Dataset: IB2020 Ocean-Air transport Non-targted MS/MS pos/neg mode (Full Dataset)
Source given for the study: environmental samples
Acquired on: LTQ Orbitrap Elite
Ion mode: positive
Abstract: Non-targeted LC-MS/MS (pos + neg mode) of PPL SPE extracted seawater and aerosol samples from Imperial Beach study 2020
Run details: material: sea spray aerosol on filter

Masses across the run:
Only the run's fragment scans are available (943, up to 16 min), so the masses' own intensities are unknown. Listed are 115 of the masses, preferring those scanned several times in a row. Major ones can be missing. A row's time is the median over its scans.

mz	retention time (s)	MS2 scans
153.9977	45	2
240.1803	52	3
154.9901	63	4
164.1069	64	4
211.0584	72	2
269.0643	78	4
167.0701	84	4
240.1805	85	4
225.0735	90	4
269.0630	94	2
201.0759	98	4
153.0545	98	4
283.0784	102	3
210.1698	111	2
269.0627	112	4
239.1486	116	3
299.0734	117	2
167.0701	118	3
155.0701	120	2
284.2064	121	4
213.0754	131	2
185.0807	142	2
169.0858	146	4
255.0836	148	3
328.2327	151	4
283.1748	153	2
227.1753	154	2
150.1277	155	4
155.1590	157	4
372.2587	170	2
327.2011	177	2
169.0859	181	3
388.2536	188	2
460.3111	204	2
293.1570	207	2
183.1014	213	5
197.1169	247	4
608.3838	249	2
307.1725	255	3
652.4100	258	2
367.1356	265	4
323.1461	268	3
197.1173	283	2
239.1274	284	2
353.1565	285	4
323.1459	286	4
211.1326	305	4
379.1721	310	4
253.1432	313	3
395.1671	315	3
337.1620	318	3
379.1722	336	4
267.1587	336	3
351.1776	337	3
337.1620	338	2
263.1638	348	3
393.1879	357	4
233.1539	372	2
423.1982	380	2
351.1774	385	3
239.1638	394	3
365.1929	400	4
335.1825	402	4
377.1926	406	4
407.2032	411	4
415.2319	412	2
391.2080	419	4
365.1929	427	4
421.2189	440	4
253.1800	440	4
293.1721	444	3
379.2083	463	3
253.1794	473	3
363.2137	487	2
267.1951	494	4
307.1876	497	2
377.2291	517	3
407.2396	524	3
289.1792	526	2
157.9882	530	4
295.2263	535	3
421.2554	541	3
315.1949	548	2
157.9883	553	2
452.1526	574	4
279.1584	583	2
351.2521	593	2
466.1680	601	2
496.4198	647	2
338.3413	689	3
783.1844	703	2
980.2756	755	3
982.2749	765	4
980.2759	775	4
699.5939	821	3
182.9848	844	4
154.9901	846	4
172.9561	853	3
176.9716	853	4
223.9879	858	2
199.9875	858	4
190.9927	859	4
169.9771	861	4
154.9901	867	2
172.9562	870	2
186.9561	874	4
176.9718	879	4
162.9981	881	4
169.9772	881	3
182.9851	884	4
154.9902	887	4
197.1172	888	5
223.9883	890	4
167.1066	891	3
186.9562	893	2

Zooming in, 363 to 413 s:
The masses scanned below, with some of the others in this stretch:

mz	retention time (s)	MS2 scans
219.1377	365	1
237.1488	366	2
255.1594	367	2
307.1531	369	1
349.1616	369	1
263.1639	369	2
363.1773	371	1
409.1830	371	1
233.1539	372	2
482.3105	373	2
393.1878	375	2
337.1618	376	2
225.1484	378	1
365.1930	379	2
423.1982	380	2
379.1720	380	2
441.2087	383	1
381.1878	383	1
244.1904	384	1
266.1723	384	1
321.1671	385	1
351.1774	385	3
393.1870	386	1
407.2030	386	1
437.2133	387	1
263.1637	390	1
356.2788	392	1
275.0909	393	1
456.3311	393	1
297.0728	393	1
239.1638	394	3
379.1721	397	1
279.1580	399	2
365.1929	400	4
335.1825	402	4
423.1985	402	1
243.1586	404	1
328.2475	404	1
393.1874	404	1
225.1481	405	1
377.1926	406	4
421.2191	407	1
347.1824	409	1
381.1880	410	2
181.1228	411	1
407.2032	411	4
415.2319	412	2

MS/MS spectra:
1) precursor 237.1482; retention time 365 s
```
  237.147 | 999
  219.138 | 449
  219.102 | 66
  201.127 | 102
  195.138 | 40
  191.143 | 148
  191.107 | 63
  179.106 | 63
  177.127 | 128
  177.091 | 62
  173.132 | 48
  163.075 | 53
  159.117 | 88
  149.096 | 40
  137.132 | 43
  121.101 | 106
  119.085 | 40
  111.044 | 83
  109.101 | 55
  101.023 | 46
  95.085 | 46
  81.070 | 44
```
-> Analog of Valerenic acid (CC(=CC1CCC(C)C2CCC(C)=C12)C(=O)O); mass difference +1.9793, +O -CH2. Formula C14H20O3, [M+H]+. Treat the relationship as a lead only.
Assigned peaks:
81.070 = C6H9+
95.085 = C7H11+
109.101 = C8H13+
111.044 = C6H7O2+
119.085 = C9H11+
121.101 = C9H13+
149.096 = C10H13O+ loss of C4H8O2
159.117 = C12H15+ loss of C2H6O3
163.075 = C10H11O2+ loss of C4H10O
177.091 = C11H13O2+ loss of C3H8O
179.106 = C11H15O2+ loss of C3H6O
191.107 = C12H15O2+ loss of C2H6O
191.143 = C13H19O+ loss of CH2O2
201.127 = C14H17O+ loss of 2 H2O
219.138 = C14H19O2+ loss of H2O
237.147 = C14H21O3+ precursor

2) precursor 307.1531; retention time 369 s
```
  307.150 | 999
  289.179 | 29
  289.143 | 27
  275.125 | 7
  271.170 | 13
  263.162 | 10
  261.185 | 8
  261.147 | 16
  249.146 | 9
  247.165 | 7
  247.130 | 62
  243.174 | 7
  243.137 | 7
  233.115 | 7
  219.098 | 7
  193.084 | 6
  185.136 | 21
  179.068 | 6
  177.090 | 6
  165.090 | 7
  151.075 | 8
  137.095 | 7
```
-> Precursor loses H2O to 289.143, CO2 to 263.162, CH2O2 to 261.147, CH2O2 + H2O to 243.137. Fragments with one fitting formula: 151.075 C9H11O2+.

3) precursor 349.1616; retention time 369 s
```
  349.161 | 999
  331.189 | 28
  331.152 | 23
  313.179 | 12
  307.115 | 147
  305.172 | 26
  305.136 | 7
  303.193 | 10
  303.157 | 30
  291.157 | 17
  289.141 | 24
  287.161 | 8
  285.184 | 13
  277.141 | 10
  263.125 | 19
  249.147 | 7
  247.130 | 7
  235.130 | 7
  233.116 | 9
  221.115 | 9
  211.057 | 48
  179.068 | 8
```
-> Likely formula C17H26O6 ([M+Na]+, ion C17H26NaO6+). (p = 0.77).
Assigned peaks:
179.068 = C8H12NaO3+
211.057 = C8H12NaO5+
233.116 = C14H17O3+
235.130 = C12H20NaO3+
247.130 = C13H20NaO3+
249.147 = C15H21O3+
263.125 = C13H20NaO4+ loss of C4H6O2
277.141 = C14H22NaO4+ loss of C3H4O2
287.161 = C16H24NaO3+ loss of CH2O3
291.157 = C15H24NaO4+ loss of C2H2O2
305.172 = C16H26NaO4+ loss of CO2
307.115 = C14H20NaO6+ loss of C3H6
349.161 = C17H26NaO6+ precursor

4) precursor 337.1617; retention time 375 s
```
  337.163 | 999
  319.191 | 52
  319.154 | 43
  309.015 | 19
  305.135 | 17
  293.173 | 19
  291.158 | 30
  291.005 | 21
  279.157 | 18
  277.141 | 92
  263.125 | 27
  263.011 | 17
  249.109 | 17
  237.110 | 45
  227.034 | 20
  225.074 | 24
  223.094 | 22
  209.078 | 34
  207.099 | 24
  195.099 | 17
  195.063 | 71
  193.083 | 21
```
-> Tentative composition C16H26NaO6+. The call may need more than this one scan. (p = 0.63).
Assigned peaks:
193.083 = C9H14NaO3+
195.063 = C8H12NaO4+
195.099 = C9H16NaO3+
207.099 = C10H16NaO3+
209.078 = C9H14NaO4+
223.094 = C10H16NaO4+
225.074 = C9H14NaO5+
237.110 = C11H18NaO4+
249.109 = C12H18NaO4+ loss of C4H8O2
263.125 = C13H20NaO4+ loss of C3H6O2
277.141 = C14H22NaO4+ loss of C2H4O2
279.157 = C14H24NaO4+ loss of C2H2O2
305.135 = C15H22NaO5+ loss of CH4O
337.163 = C16H26NaO6+ precursor

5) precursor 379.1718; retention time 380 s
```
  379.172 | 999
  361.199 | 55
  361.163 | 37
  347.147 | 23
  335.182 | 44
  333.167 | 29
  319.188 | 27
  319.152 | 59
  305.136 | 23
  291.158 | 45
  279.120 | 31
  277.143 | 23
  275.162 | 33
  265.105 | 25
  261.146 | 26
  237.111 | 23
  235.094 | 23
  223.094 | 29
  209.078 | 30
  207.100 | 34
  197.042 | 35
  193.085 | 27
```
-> Tentative composition C18H28NaO7+. (p = 0.59).
Assigned peaks:
193.085 = C11H13O3+
197.042 = C7H10NaO5+
207.100 = C12H15O3+
209.078 = C9H14NaO4+
223.094 = C10H16NaO4+
235.094 = C11H16NaO4+
237.111 = C13H17O4+
261.146 = C14H22NaO3+
265.105 = C12H18NaO5+
275.162 = C15H24NaO3+
277.143 = C16H21O4+
279.120 = C13H20NaO5+
291.158 = C17H23O4+
333.167 = C17H26NaO5+ loss of CH2O2
335.182 = C17H28NaO5+ loss of CO2
379.172 = C18H28NaO7+ precursor

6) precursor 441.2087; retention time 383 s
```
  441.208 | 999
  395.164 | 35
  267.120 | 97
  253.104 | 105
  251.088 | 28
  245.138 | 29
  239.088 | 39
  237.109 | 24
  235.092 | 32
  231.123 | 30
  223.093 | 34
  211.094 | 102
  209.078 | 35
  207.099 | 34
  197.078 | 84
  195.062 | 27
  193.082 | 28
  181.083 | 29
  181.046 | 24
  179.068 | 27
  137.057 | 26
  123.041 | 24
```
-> Tentative composition C20H34NaO9+. (p = 0.58).
Assigned peaks:
123.041 = C5H8NaO2+
137.057 = C6H10NaO2+
179.068 = C8H12NaO3+
181.046 = C7H10NaO4+
181.083 = C8H14NaO3+
193.082 = C9H14NaO3+
195.062 = C8H12NaO4+
197.078 = C8H14NaO4+
207.099 = C10H16NaO3+
209.078 = C9H14NaO4+
211.094 = C9H16NaO4+
223.093 = C10H16NaO4+
231.123 = C11H19O5+
235.092 = C11H16NaO4+
237.109 = C11H18NaO4+
239.088 = C10H16NaO5+
245.138 = C12H21O5+
251.088 = C11H16NaO5+
253.104 = C11H18NaO5+
267.120 = C12H20NaO5+
441.208 = C20H34NaO9+ precursor

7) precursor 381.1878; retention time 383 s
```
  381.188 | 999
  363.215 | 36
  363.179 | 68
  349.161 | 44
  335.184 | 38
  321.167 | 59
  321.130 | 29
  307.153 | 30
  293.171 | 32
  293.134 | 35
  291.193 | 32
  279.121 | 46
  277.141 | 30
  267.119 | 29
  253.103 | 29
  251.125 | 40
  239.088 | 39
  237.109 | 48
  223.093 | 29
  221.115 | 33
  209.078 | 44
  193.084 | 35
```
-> Tentative composition C18H30NaO7+. (p = 0.59).
Assigned peaks:
193.084 = C9H14NaO3+
209.078 = C9H14NaO4+
221.115 = C11H18NaO3+
223.093 = C10H16NaO4+
237.109 = C11H18NaO4+
239.088 = C10H16NaO5+
251.125 = C12H20NaO4+
267.119 = C12H20NaO5+
293.134 = C14H22NaO5+ loss of C4H8O2
293.171 = C15H26NaO4+ loss of C3H4O3
307.153 = C17H23O5+
321.130 = C15H22NaO6+ loss of C3H8O
349.161 = C17H26NaO6+ loss of CH4O
381.188 = C18H30NaO7+ precursor

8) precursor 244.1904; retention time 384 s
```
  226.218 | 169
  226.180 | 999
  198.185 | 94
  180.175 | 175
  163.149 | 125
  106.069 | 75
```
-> Likely formula C13H25NO3 ([M+H]+, ion C13H26NO3+). A better scan would help confirm this. (p = 0.89).
Assigned peaks:
180.175 = C12H22N+ loss of CH2O2 + H2O
198.185 = C12H24NO+ loss of CH2O2
226.180 = C13H24NO2+ loss of H2O
Candidates for C13H25NO3 [M+H]+, with the chance of each:
N-Undecanoylglycine, CCCCCCCCCCC(=O)NCC(=O)O, p=0.40
none of these, p=0.60

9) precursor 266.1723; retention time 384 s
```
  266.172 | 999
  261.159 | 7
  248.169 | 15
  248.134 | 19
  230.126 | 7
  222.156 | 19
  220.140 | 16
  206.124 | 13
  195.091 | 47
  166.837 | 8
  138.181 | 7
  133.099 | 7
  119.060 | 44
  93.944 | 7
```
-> Appears at about the same time as scan 8, and the two masses fit one molecule, C13H25NO3, as [M+H]+ there and [M+Na]+ here. The ion is then C13H25NNaO3+.

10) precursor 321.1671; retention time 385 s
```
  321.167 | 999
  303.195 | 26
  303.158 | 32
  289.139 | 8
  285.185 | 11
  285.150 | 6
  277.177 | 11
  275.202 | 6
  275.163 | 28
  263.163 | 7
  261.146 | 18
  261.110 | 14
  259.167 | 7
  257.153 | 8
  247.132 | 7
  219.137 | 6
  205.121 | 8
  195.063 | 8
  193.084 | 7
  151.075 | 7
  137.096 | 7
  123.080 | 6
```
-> Likely formula C16H26O5 ([M+Na]+, ion C16H26NaO5+). (p = 0.73).
Assigned peaks:
123.080 = C8H11O+
137.096 = C9H13O+
151.075 = C9H11O2+
193.084 = C9H14NaO3+
195.063 = C8H12NaO4+
205.121 = C13H17O2+
219.137 = C14H19O2+
247.132 = C15H19O3+
259.167 = C15H24NaO2+ loss of CH2O3
261.146 = C14H22NaO3+ loss of C2H4O2
263.163 = C16H23O3+
277.177 = C15H26NaO3+ loss of CO2
289.139 = C15H22NaO4+ loss of CH4O
321.167 = C16H26NaO5+ precursor
Candidates for C16H26O5 [M+Na]+, with the chance of each:
Artemether, COC1OC2OC3(C)CCC4C(C)CCC(C1C)C24OO3, p=0.08
COC1OC2OC3(C)OC24C(CC3O)C(C)CCC4C1C, p=0.06
none of these, p=0.86

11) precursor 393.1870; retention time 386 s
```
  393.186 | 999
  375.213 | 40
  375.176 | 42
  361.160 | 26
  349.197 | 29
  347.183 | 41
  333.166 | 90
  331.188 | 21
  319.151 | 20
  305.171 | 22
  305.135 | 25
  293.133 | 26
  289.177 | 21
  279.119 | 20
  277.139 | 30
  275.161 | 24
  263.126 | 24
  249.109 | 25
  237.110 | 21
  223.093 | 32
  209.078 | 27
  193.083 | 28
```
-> Tentative composition C19H30NaO7+. (p = 0.56).
Assigned peaks:
193.083 = C9H14NaO3+
209.078 = C9H14NaO4+
223.093 = C10H16NaO4+
237.110 = C11H18NaO4+
249.109 = C12H18NaO4+
275.161 = C15H24NaO3+
279.119 = C13H20NaO5+
289.177 = C16H26NaO3+
305.135 = C15H22NaO5+ loss of C4H8O2
305.171 = C16H26NaO4+ loss of C3H4O3
319.151 = C16H24NaO5+ loss of C3H6O2
331.188 = C18H28NaO4+ loss of CH2O3
333.166 = C17H26NaO5+ loss of C2H4O2
349.197 = C18H30NaO5+ loss of CO2
375.176 = C19H28NaO6+ loss of H2O
393.186 = C19H30NaO7+ precursor

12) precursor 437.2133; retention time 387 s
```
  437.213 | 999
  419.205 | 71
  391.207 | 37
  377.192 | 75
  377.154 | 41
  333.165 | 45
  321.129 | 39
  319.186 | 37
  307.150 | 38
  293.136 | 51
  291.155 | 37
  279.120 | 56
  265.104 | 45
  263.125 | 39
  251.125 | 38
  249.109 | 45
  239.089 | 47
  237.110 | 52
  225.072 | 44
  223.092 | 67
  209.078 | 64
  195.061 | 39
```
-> Tentative composition C21H34NaO8+. (p = 0.59).
Assigned peaks:
195.061 = C8H12NaO4+
209.078 = C9H14NaO4+
225.072 = C9H14NaO5+
237.110 = C11H18NaO4+
239.089 = C10H16NaO5+
249.109 = C12H18NaO4+
251.125 = C12H20NaO4+
263.125 = C13H20NaO4+
265.104 = C12H18NaO5+
279.120 = C13H20NaO5+
291.155 = C15H24NaO4+
293.136 = C14H22NaO5+
319.186 = C17H28NaO4+
321.129 = C15H22NaO6+
377.192 = C19H30NaO6+ loss of C2H4O2
437.213 = C21H34NaO8+ precursor

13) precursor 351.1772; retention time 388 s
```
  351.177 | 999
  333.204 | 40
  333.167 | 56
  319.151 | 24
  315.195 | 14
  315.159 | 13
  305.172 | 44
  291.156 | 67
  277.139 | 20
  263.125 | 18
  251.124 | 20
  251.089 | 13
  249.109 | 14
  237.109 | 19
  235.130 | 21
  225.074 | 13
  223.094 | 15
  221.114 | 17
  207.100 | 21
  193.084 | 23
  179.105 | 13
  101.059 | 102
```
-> Tentative composition C17H28NaO6+. A better scan would help confirm this. (p = 0.81).
Assigned peaks:
101.059 = C5H9O2+
179.105 = C9H16NaO2+
221.114 = C11H18NaO3+
223.094 = C10H16NaO4+
235.130 = C12H20NaO3+
237.109 = C11H18NaO4+
249.109 = C12H18NaO4+
251.089 = C11H16NaO5+
251.124 = C12H20NaO4+
263.125 = C13H20NaO4+ loss of C4H8O2
277.139 = C14H22NaO4+ loss of C3H6O2
291.156 = C15H24NaO4+ loss of C2H4O2
305.172 = C16H26NaO4+ loss of CH2O2
319.151 = C16H24NaO5+ loss of CH4O
333.167 = C17H26NaO5+ loss of H2O
351.177 = C17H28NaO6+ precursor

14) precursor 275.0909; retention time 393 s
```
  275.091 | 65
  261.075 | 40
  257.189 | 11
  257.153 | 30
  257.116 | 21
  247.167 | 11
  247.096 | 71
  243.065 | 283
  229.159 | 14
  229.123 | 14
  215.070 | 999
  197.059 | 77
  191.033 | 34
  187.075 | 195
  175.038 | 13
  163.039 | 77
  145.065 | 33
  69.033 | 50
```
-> Ion formula C15H15O5+; adduct and structure open. (p = 1.00).
Assigned peaks:
69.033 = C4H5O+
163.039 = C9H7O3+
187.075 = C12H11O2+ loss of C3H4O3
197.059 = C13H9O2+ loss of C2H6O3
215.070 = C13H11O3+ loss of C2H4O2
243.065 = C14H11O4+ loss of CH4O
247.096 = C14H15O4+ loss of CO
275.091 = C15H15O5+ precursor

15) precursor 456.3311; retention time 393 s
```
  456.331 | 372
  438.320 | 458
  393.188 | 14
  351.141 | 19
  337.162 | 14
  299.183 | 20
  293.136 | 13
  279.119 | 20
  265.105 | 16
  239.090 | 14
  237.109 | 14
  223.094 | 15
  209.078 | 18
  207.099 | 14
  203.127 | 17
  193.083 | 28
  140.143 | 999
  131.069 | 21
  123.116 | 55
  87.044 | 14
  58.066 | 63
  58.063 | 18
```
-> Likely formula C25H45NO6 ([M+H]+, ion C25H46NO6+). (p = 0.90). Class: Fatty Acyls.
Assigned peaks:
58.066 = C3H8N+
123.116 = C9H15+
140.143 = C9H18N+
438.320 = C25H44NO5+ loss of H2O
456.331 = C25H46NO6+ precursor

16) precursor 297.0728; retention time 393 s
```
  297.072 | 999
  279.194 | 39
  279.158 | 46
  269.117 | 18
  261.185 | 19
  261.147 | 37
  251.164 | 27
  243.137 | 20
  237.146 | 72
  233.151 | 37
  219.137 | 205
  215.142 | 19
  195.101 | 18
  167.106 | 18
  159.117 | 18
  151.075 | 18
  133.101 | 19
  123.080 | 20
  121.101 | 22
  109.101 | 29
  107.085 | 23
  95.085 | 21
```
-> Tentative composition C15H14NaO5+.

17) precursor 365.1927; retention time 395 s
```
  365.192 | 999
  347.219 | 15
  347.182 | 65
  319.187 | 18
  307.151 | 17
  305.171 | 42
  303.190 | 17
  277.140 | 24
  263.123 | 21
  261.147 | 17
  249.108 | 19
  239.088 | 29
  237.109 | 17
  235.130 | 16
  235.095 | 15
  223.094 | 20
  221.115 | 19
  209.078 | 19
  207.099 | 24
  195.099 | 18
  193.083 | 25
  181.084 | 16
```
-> Tentative composition C18H30NaO6+. (p = 0.58).
Assigned peaks:
193.083 = C9H14NaO3+
195.099 = C9H16NaO3+
207.099 = C10H16NaO3+
209.078 = C9H14NaO4+
221.115 = C11H18NaO3+
223.094 = C10H16NaO4+
235.130 = C12H20NaO3+
237.109 = C11H18NaO4+
239.088 = C10H16NaO5+
249.108 = C12H18NaO4+
277.140 = C14H22NaO4+ loss of C4H8O2
305.171 = C16H26NaO4+ loss of C2H4O2
307.151 = C15H24NaO5+ loss of C3H6O
319.187 = C17H28NaO4+ loss of CH2O2
347.182 = C18H28NaO5+ loss of H2O
365.192 = C18H30NaO6+ precursor

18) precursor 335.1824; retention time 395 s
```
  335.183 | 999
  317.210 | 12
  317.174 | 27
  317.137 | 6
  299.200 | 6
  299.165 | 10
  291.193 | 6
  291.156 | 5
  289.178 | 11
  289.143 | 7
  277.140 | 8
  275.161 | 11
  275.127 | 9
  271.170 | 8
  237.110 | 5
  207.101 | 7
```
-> Tentative composition C17H28NaO5+. The call may need more than this one scan.

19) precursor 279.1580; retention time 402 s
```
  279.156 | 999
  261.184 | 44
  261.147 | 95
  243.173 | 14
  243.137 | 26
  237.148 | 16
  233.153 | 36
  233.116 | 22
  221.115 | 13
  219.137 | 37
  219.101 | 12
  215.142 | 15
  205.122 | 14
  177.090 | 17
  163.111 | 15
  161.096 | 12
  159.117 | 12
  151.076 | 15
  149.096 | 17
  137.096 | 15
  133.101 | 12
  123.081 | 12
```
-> Precursor loses H2O to 261.147, 2 H2O to 243.137, CH2O2 to 233.153, C2H4O2 to 219.137. Fragments with one fitting formula: 163.111 C11H15O+, 149.096 C10H13O+, 137.096 C9H13O+, 133.101 C10H13+, 123.081 C8H11O+.

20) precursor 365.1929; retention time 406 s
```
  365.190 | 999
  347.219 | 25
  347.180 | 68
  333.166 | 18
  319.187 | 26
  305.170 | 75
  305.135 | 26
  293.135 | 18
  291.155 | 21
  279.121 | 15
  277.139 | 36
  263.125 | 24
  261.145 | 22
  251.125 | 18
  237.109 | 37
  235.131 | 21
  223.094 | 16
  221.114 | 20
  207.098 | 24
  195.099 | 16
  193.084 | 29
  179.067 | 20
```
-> Tentative composition C18H30NaO6+. (p = 0.58).
Assigned peaks:
179.067 = C8H12NaO3+
193.084 = C9H14NaO3+
195.099 = C9H16NaO3+
207.098 = C10H16NaO3+
221.114 = C11H18NaO3+
223.094 = C10H16NaO4+
235.131 = C12H20NaO3+
237.109 = C11H18NaO4+
251.125 = C12H20NaO4+
261.145 = C14H22NaO3+
263.125 = C13H20NaO4+
293.135 = C14H22NaO5+ loss of C4H8O
305.135 = C15H22NaO5+ loss of C3H8O
319.187 = C17H28NaO4+ loss of CH2O2
333.166 = C17H26NaO5+ loss of CH4O
365.190 = C18H30NaO6+ precursor

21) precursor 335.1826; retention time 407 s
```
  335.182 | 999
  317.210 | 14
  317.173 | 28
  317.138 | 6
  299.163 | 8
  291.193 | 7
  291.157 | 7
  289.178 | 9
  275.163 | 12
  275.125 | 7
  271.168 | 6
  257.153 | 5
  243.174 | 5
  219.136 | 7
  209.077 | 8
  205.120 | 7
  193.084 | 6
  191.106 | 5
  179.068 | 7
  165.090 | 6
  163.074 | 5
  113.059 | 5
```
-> Precursor loses H2O to 317.173, CO2 to 291.193, CH2O2 to 289.178. Fragments with one fitting formula: 113.059 C6H9O2+.

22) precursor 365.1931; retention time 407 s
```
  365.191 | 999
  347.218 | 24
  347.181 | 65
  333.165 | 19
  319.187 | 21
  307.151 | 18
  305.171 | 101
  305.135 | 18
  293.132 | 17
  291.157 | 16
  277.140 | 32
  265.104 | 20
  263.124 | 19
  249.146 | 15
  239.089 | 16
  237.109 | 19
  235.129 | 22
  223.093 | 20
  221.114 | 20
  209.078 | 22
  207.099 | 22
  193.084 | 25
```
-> Tentative composition C18H30NaO6+. (p = 0.58).
Assigned peaks:
207.099 = C10H16NaO3+
209.078 = C9H14NaO4+
221.114 = C11H18NaO3+
223.093 = C10H16NaO4+
235.129 = C12H20NaO3+
237.109 = C11H18NaO4+
239.089 = C10H16NaO5+
249.146 = C13H22NaO3+
263.124 = C13H20NaO4+
265.104 = C12H18NaO5+
277.140 = C14H22NaO4+ loss of C4H8O2
291.157 = C15H24NaO4+ loss of C3H6O2
305.135 = C15H22NaO5+ loss of C3H8O
305.171 = C16H26NaO4+ loss of C2H4O2
307.151 = C15H24NaO5+ loss of C3H6O
319.187 = C17H28NaO4+ loss of CH2O2
333.165 = C17H26NaO5+ loss of CH4O
365.191 = C18H30NaO6+ precursor

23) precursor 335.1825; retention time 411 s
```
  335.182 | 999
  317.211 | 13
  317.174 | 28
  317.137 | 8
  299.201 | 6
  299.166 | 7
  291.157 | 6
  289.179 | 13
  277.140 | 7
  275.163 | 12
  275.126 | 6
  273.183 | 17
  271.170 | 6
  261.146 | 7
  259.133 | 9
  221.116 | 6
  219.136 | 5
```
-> Tentative composition C17H28NaO5+. A better scan would help confirm this.

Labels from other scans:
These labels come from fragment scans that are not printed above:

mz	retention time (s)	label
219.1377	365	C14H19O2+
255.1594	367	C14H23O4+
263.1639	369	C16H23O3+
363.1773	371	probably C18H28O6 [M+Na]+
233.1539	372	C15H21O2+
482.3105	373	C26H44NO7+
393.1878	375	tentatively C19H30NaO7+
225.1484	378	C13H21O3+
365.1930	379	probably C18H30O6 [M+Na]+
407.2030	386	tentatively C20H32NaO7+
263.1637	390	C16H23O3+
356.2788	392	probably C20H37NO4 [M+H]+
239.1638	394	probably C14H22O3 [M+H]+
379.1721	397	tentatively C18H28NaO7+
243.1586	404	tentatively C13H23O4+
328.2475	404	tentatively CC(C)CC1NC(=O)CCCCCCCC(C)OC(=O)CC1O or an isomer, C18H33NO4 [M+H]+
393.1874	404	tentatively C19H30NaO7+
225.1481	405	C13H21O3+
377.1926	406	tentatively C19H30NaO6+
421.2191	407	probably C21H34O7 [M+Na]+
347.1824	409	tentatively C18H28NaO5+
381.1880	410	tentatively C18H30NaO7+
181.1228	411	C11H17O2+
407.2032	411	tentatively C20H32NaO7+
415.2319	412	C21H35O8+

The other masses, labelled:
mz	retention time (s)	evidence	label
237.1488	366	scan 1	probably C14H20O3 [M+H]+
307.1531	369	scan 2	no label
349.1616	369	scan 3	probably C17H26O6 [M+Na]+
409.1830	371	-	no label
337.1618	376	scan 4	tentatively C16H26NaO6+
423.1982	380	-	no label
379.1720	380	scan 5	tentatively C18H28NaO7+
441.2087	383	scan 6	tentatively C20H34NaO9+
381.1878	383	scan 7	tentatively C18H30NaO7+
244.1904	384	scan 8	probably C13H25NO3 [M+H]+
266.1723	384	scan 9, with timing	probably [M+Na]+ of the molecule that gives 244.1904 (C13H25NO3)
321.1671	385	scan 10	probably C16H26O5 [M+Na]+
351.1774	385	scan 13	tentatively C17H28NaO6+
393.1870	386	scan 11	tentatively C19H30NaO7+
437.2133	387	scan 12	tentatively C21H34NaO8+
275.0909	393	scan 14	C15H15O5+
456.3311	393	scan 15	probably C25H45NO6 [M+H]+
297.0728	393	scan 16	tentatively C15H14NaO5+
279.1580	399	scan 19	no label
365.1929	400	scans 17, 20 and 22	tentatively C18H30NaO6+
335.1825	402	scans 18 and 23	tentatively C17H28NaO5+
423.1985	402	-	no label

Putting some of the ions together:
- At 384 s, 2 masses probably come from one molecule, C13H25NO3: 244.1904 [M+H]+ and 266.1723 [M+Na]+.